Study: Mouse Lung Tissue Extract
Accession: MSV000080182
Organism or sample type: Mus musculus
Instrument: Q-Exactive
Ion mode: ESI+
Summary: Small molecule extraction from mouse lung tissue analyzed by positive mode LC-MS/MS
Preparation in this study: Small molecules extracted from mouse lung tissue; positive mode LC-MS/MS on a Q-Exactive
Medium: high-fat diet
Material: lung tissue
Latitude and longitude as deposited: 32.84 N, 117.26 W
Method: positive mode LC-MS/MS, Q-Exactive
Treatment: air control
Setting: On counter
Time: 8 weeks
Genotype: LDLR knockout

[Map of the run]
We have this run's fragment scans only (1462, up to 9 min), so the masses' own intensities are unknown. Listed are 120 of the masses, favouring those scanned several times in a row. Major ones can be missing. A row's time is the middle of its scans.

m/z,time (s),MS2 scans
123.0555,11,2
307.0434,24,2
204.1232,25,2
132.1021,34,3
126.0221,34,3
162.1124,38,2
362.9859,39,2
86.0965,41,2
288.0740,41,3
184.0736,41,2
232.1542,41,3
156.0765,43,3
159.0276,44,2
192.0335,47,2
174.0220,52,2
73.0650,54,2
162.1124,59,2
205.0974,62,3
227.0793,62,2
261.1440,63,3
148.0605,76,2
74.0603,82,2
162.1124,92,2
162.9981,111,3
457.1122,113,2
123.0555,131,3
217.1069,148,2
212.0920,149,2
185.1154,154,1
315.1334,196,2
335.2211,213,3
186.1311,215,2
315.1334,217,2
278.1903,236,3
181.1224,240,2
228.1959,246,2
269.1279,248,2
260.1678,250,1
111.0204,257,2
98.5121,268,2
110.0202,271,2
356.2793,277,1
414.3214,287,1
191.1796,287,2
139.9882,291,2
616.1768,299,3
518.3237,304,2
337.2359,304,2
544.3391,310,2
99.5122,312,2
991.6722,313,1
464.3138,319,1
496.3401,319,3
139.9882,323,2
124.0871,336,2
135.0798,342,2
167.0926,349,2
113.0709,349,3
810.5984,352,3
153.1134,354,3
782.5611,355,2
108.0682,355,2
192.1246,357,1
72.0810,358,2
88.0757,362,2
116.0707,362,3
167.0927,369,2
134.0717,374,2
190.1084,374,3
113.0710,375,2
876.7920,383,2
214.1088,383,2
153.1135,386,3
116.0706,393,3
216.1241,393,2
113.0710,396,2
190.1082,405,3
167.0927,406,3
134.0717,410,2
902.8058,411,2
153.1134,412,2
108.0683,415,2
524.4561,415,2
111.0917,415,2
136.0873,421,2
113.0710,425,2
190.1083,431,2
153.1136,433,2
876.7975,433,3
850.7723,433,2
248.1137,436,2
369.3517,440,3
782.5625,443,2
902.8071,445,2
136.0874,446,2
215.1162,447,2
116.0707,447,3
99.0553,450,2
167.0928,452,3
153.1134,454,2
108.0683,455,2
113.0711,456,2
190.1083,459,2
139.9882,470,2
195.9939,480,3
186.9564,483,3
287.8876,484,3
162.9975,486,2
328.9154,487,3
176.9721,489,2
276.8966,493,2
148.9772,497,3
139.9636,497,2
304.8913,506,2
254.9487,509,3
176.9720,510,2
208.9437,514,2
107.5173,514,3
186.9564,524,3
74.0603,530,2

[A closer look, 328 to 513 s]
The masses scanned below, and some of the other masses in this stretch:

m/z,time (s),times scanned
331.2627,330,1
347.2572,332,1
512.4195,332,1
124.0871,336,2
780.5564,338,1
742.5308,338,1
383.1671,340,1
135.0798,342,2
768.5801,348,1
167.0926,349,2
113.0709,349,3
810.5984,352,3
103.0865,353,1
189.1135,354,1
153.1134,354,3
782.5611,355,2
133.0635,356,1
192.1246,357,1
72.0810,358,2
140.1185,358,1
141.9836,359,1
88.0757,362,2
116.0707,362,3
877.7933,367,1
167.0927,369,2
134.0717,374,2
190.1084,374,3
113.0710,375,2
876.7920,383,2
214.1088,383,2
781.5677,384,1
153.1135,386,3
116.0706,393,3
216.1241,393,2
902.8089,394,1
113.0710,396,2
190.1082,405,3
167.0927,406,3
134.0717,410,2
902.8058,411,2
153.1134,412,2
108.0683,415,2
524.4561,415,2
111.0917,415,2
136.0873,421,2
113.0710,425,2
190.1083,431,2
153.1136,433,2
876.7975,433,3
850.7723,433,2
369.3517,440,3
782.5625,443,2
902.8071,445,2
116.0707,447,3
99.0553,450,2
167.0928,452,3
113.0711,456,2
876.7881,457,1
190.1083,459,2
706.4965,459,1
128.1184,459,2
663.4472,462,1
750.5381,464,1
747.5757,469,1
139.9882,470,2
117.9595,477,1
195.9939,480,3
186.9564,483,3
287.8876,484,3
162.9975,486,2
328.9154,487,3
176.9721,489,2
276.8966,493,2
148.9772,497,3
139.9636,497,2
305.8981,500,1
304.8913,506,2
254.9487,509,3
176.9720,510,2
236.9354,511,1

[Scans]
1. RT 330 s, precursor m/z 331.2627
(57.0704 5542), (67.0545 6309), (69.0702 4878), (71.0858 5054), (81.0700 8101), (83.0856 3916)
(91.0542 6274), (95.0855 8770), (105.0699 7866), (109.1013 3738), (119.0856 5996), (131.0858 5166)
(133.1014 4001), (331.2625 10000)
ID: A weak lead: FA 22:4;O, C22H36O3, [M+H-H2O]+. (p = 0.79).
Peak assignments:
57.0704 C4H9+
67.0545 C5H7+
69.0702 C5H9+
71.0858 C5H11+
81.0700 C6H9+
83.0856 C6H11+
91.0542 C7H7+
95.0855 C7H11+
105.0699 C8H9+
109.1013 C8H13+
119.0856 C9H11+
131.0858 C10H11+
133.1014 C10H13+ (loss of C12H22O2)
331.2625 precursor

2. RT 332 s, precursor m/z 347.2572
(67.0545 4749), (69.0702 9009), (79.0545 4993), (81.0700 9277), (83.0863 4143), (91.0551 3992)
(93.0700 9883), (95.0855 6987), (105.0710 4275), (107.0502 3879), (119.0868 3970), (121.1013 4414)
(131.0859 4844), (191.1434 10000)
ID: Low-mass fragments fit 131.0859 C10H11+, 121.1013 C9H13+, 107.0502 C7H7O+, 105.0710 C8H9+, 95.0855 C7H11+, 93.0700 C7H9+, 91.0551 C7H7+, 83.0863 C6H11+, 81.0700 C6H9+, 79.0545 C6H7+, 69.0702 C5H9+, 67.0545 C5H7+. Commonly read as 91.0551 (benzyl or tropylium), though other structures fit.

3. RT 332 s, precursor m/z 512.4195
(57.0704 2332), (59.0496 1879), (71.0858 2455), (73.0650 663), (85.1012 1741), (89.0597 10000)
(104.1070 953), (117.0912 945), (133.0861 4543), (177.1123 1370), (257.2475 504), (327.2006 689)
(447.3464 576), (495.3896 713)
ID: [M+NH4]+ of C26H54O8; a weak lead is Dodecylheptaglycol, CCCCCCCCCCCCOCCOCCOCCOCCOCCOCCOCCO or something close to it. (p = 0.52).
Peak assignments:
57.0704 C4H9+
59.0496 C3H7O+
71.0858 C5H11+
73.0650 C4H9O+
85.1012 C6H13+
89.0597 C4H9O2+
117.0912 C6H13O2+
133.0861 C6H13O3+
177.1123 C8H17O4+
257.2475 C16H33O2+
327.2006 C14H31O8+ (loss of C12H27N)
495.3896 C26H55O8+ (loss of NH3)

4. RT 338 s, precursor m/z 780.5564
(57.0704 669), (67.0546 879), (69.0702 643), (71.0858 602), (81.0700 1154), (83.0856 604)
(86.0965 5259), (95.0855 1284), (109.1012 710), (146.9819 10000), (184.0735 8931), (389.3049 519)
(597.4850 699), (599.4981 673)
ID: Tentative composition C44H79NO8P+. (p = 0.69). Class: Glycerophospholipids.
Peak assignments:
57.0704 C4H9+
67.0546 C5H7+
69.0702 C5H9+
71.0858 C5H11+
81.0700 C6H9+
83.0856 C6H11+
86.0965 C5H12N+
95.0855 C7H11+
109.1012 C8H13+
184.0735 C5H15NO4P+
389.3049 C25H41O3+

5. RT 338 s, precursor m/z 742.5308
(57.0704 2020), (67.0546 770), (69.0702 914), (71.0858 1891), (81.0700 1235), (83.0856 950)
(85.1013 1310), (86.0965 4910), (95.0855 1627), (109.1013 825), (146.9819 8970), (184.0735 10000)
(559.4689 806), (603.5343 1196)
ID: Low-mass fragments fit 109.1013 C8H13+, 95.0855 C7H11+, 86.0965 C5H12N+, 85.1013 C6H13+, 83.0856 C6H11+, 81.0700 C6H9+, 71.0858 C5H11+, 69.0702 C5H9+, 67.0546 C5H7+, 57.0704 C4H9+.

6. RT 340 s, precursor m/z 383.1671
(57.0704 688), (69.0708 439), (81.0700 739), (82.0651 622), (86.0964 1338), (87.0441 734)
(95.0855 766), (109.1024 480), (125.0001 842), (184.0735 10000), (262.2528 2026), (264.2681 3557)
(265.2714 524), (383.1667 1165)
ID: Reads as iron adduct ion (FeC14H35N2O4S+). This scan alone may not settle the call. (p = 0.74)

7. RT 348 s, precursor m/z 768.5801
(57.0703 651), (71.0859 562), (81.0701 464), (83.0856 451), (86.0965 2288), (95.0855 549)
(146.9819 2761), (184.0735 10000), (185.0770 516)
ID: Low-mass fragments fit 95.0855 C7H11+, 86.0965 C5H12N+, 71.0859 C5H11+, 57.0703 C4H9+.

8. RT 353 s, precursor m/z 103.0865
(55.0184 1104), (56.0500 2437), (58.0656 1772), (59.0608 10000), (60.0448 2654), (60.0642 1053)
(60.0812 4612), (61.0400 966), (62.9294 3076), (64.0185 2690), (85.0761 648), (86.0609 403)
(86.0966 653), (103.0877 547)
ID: Ion C4H11N2O+, likely [M+H]+ of C4H10N2O; structure open. (p = 0.81).
Peak assignments:
55.0184 C3H3O+
56.0500 C3H6N+ (loss of CH5NO)
58.0656 C3H8N+ (loss of CH3NO)
59.0608 C2H7N2+ (loss of C2H4O)
60.0448 C2H6NO+ (loss of C2H5N)
60.0812 C3H10N+ (loss of HNCO)
85.0761 C4H9N2+ (loss of H2O)
86.0609 C4H8NO+ (loss of NH3)
103.0877 precursor

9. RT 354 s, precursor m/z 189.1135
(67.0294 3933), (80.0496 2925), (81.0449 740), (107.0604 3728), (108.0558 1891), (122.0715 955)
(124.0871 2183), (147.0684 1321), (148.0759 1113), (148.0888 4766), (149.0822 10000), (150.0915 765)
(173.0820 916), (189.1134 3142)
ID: Tentative composition C10H13N4+. (p = 0.69).
Peak assignments:
67.0294 C3H3N2+ (loss of C7H10N2)
80.0496 C5H6N+ (loss of C5H7N3)
81.0449 C4H5N2+ (loss of C6H8N2)
107.0604 C6H7N2+ (loss of C4H6N2)
108.0558 C5H6N3+ (loss of C5H7N)
122.0715 C6H8N3+ (loss of C4H5N)
124.0871 C6H10N3+ (loss of C4H3N)
149.0822 C7H9N4+ (loss of C3H4)
173.0820 C9H9N4+ (loss of CH4)
189.1134 precursor

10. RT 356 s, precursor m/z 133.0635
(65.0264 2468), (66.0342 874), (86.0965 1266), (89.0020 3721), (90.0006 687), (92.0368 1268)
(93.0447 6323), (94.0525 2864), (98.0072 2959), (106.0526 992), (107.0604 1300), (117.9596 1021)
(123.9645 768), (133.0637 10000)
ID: Losses from the precursor: HCN to 106.0526. Low-mass fragments fit 93.0447 C5H5N2+, 86.0965 C5H12N+, 66.0342 C4H4N+. Commonly read as 86.0965 (leucine or isoleucine immonium), though other structures fit.

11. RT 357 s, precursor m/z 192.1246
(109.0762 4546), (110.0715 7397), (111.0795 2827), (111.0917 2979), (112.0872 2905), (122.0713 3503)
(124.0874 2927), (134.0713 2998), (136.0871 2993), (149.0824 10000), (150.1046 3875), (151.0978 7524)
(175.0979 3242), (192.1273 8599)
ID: Losses from the precursor: NH3 to 175.0979. Tentative formulas, best first: C9H14N5+, score 0.88. Under C9H14N5+: assigned product ions: 175.0979 C9H11N4+, 151.0978 C7H11N4+, 149.0824 C7H9N4+, 136.0871 C7H10N3+, 134.0713 C7H8N3+, 124.0874 C6H10N3+, 122.0713 C6H8N3+, 112.0872 C5H10N3+, 111.0917 C6H11N2+, 110.0715 C5H8N3+, 109.0762 C6H9N2+.

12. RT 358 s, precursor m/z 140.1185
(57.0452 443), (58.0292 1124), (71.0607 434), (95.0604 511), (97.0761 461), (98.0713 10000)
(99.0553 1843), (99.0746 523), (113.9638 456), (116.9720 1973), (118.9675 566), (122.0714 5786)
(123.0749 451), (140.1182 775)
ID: Ion C7H14N3+, likely [M+H]+ of C7H13N3; structure open.

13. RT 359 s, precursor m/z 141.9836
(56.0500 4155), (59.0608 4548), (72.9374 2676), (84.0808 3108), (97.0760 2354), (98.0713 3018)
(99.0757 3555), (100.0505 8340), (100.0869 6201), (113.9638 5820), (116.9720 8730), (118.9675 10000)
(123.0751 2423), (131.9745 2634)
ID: No confident match or formula.

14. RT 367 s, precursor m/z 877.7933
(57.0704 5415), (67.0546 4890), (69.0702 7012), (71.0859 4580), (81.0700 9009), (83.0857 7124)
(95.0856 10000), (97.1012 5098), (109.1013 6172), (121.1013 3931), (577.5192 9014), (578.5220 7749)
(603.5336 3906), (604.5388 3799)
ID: Low-mass fragments fit 121.1013 C9H13+, 109.1013 C8H13+, 97.1012 C7H13+, 95.0856 C7H11+, 83.0857 C6H11+, 81.0700 C6H9+, 71.0859 C5H11+, 69.0702 C5H9+, 67.0546 C5H7+, 57.0704 C4H9+.

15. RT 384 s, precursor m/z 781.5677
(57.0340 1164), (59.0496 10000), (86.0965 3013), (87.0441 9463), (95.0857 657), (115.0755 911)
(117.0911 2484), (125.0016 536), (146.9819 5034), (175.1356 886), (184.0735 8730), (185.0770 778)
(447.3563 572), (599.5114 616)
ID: Low-mass fragments fit 95.0857 C7H11+, 87.0441 C4H7O2+, 86.0965 C5H12N+, 59.0496 C3H7O+, 57.0340 C3H5O+.

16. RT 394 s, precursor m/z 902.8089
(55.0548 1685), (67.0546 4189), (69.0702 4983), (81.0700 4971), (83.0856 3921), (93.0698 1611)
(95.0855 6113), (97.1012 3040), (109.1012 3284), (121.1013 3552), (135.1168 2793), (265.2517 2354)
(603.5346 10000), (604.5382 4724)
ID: Ion C57H108NO6+, likely [M+NH4]+ of C57H104O6; structure open. (p = 0.85).
Peak assignments:
55.0548 C4H7+
67.0546 C5H7+
69.0702 C5H9+
81.0700 C6H9+
83.0856 C6H11+
93.0698 C7H9+
95.0855 C7H11+
97.1012 C7H13+
109.1012 C8H13+
121.1013 C9H13+
135.1168 C10H15+
265.2517 C18H33O+
603.5346 C39H71O4+

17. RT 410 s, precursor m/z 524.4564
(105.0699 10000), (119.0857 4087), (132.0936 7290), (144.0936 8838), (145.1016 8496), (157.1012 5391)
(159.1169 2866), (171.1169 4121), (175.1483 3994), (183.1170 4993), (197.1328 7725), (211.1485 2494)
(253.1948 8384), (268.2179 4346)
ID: Low-mass fragments fit 171.1169 C13H15+, 159.1169 C12H15+, 157.1012 C12H13+, 145.1016 C11H13+, 119.0857 C9H11+, 105.0699 C8H9+.

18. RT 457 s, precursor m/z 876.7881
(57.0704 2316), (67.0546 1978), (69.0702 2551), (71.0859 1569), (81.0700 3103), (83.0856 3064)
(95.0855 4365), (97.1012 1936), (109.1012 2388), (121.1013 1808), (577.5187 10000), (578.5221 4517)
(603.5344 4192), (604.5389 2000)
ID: Low-mass fragments fit 121.1013 C9H13+, 109.1012 C8H13+, 97.1012 C7H13+, 95.0855 C7H11+, 83.0856 C6H11+, 81.0700 C6H9+, 71.0859 C5H11+, 69.0702 C5H9+, 67.0546 C5H7+, 57.0704 C4H9+.

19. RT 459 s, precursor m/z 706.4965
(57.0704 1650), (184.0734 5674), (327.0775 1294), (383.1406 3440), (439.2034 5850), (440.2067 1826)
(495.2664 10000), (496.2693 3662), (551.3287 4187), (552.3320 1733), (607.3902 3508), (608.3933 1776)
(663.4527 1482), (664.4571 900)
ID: Low-mass fragments fit 57.0704 C4H9+.

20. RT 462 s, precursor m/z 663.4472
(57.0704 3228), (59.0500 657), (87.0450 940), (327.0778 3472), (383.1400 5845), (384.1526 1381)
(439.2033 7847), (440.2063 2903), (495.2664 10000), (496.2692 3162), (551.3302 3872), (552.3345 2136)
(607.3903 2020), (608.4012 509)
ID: Low-mass fragments fit 87.0450 C4H7O2+, 59.0500 C3H7O+, 57.0704 C4H9+.

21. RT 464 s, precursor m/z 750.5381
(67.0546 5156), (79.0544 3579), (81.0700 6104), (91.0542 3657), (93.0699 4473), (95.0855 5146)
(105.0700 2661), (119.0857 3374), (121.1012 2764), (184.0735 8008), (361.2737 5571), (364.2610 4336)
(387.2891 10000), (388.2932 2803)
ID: Tentative composition C43H77NO7P+. This scan alone may not settle the call. (p = 0.75).
Peak assignments:
67.0546 C5H7+
79.0544 C6H7+
81.0700 C6H9+
91.0542 C7H7+
93.0699 C7H9+
95.0855 C7H11+
105.0700 C8H9+
119.0857 C9H11+
121.1012 C9H13+
184.0735 C5H15NO4P+
361.2737 C23H37O3+
364.2610 C18H39NO4P+
387.2891 C25H39O3+

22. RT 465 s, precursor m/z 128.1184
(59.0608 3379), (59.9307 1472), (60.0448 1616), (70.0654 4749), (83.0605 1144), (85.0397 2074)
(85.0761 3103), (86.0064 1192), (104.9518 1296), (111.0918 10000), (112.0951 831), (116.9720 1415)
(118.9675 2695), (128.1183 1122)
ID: Ion C6H14N3+, likely [M+H]+ of C6H13N3; structure open. This scan alone may not settle the call. (p = 0.71).
Peak assignments:
59.0608 C2H7N2+ (loss of C4H7N)
70.0654 C4H8N+ (loss of C2H6N2)
83.0605 C4H7N2+ (loss of C2H7N)
85.0761 C4H9N2+ (loss of C2H5N)
111.0918 C6H11N2+ (loss of NH3)
128.1183 precursor

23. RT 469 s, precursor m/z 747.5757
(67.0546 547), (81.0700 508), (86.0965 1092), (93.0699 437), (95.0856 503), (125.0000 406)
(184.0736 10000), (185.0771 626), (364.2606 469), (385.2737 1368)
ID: Low-mass fragments fit 95.0856 C7H11+, 86.0965 C5H12N+, 81.0700 C6H9+, 67.0546 C5H7+.

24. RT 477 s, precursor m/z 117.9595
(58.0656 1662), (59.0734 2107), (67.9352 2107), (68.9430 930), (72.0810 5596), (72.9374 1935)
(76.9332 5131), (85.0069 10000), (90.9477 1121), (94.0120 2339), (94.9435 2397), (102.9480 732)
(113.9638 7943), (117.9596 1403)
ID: Losses from the precursor: HCN to 90.9477, CH3NO to 72.9374.

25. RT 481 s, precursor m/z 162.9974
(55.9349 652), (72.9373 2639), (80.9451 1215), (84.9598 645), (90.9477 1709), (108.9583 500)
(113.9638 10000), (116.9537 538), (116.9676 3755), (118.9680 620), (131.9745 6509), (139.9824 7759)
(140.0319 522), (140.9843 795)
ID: Likely inorganic or metal-containing ion. (p = 0.80)

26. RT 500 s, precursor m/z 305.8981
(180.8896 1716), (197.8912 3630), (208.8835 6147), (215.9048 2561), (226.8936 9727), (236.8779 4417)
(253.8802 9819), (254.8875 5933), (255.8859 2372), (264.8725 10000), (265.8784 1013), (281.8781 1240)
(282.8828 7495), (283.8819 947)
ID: Likely inorganic or metal-containing ion. (p = 0.80)

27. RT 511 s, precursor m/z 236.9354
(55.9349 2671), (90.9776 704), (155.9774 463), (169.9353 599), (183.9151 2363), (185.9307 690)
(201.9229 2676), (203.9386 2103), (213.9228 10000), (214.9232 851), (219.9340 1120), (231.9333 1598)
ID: Likely inorganic or metal-containing ion. (p = 0.80)

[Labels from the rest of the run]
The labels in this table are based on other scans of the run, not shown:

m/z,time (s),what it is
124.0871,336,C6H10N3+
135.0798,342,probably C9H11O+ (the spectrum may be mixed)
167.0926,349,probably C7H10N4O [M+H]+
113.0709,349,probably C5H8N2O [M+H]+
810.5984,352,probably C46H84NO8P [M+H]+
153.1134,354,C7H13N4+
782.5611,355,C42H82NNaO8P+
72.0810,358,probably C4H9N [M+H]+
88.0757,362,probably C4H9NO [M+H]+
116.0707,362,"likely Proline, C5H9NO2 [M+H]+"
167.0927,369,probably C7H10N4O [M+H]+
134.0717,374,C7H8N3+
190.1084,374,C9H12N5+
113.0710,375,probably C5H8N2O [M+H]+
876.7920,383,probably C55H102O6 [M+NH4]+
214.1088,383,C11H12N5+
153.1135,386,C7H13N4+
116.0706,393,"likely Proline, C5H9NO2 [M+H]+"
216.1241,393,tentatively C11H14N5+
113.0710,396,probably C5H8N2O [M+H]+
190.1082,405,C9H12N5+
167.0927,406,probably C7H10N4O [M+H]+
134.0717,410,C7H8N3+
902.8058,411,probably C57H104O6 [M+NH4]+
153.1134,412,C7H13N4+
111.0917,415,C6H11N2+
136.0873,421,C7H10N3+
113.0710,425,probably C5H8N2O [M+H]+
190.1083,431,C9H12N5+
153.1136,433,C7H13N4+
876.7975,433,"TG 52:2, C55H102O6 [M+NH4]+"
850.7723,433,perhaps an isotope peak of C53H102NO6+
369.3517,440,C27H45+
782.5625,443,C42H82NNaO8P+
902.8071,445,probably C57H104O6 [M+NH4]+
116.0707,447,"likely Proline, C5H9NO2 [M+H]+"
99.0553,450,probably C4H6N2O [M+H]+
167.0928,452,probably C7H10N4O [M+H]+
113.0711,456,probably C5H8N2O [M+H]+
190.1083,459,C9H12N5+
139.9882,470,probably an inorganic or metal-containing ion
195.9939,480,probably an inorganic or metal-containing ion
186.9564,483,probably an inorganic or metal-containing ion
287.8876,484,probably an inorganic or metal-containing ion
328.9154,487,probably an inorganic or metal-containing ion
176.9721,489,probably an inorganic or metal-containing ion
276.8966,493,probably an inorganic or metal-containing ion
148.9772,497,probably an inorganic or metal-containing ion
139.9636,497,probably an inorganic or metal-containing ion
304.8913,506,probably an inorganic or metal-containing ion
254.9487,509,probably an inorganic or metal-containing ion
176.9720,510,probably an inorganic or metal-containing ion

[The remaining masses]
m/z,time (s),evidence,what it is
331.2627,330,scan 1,"tentatively FA 22:4;O, C22H36O3 [M+H-H2O]+"
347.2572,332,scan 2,unknown
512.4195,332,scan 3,"tentatively Dodecylheptaglycol or an isomer, C26H54O8 [M+NH4]+, usually a lab contaminant"
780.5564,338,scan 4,tentatively C44H79NO8P+
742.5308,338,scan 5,unknown
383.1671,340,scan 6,probably an iron adduct ion
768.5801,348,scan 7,unknown
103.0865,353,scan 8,probably C4H10N2O [M+H]+
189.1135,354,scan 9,tentatively C10H13N4+
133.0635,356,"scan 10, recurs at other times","unknown (perhaps background, or a peak's tail)"
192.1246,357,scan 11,unknown
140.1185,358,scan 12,probably C7H13N3 [M+H]+
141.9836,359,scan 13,unknown
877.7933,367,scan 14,unknown
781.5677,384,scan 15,unknown
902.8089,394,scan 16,probably C57H104O6 [M+NH4]+
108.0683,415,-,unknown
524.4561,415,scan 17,unknown
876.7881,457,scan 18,unknown
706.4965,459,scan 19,unknown
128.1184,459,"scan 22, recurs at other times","probably C6H13N3 [M+H]+ (perhaps background, or a peak's tail)"
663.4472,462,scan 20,unknown
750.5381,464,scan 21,tentatively C43H77NO7P+
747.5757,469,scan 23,unknown
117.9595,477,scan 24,unknown
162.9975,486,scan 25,probably an inorganic or metal-containing ion
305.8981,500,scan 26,probably an inorganic or metal-containing ion
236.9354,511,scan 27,probably an inorganic or metal-containing ion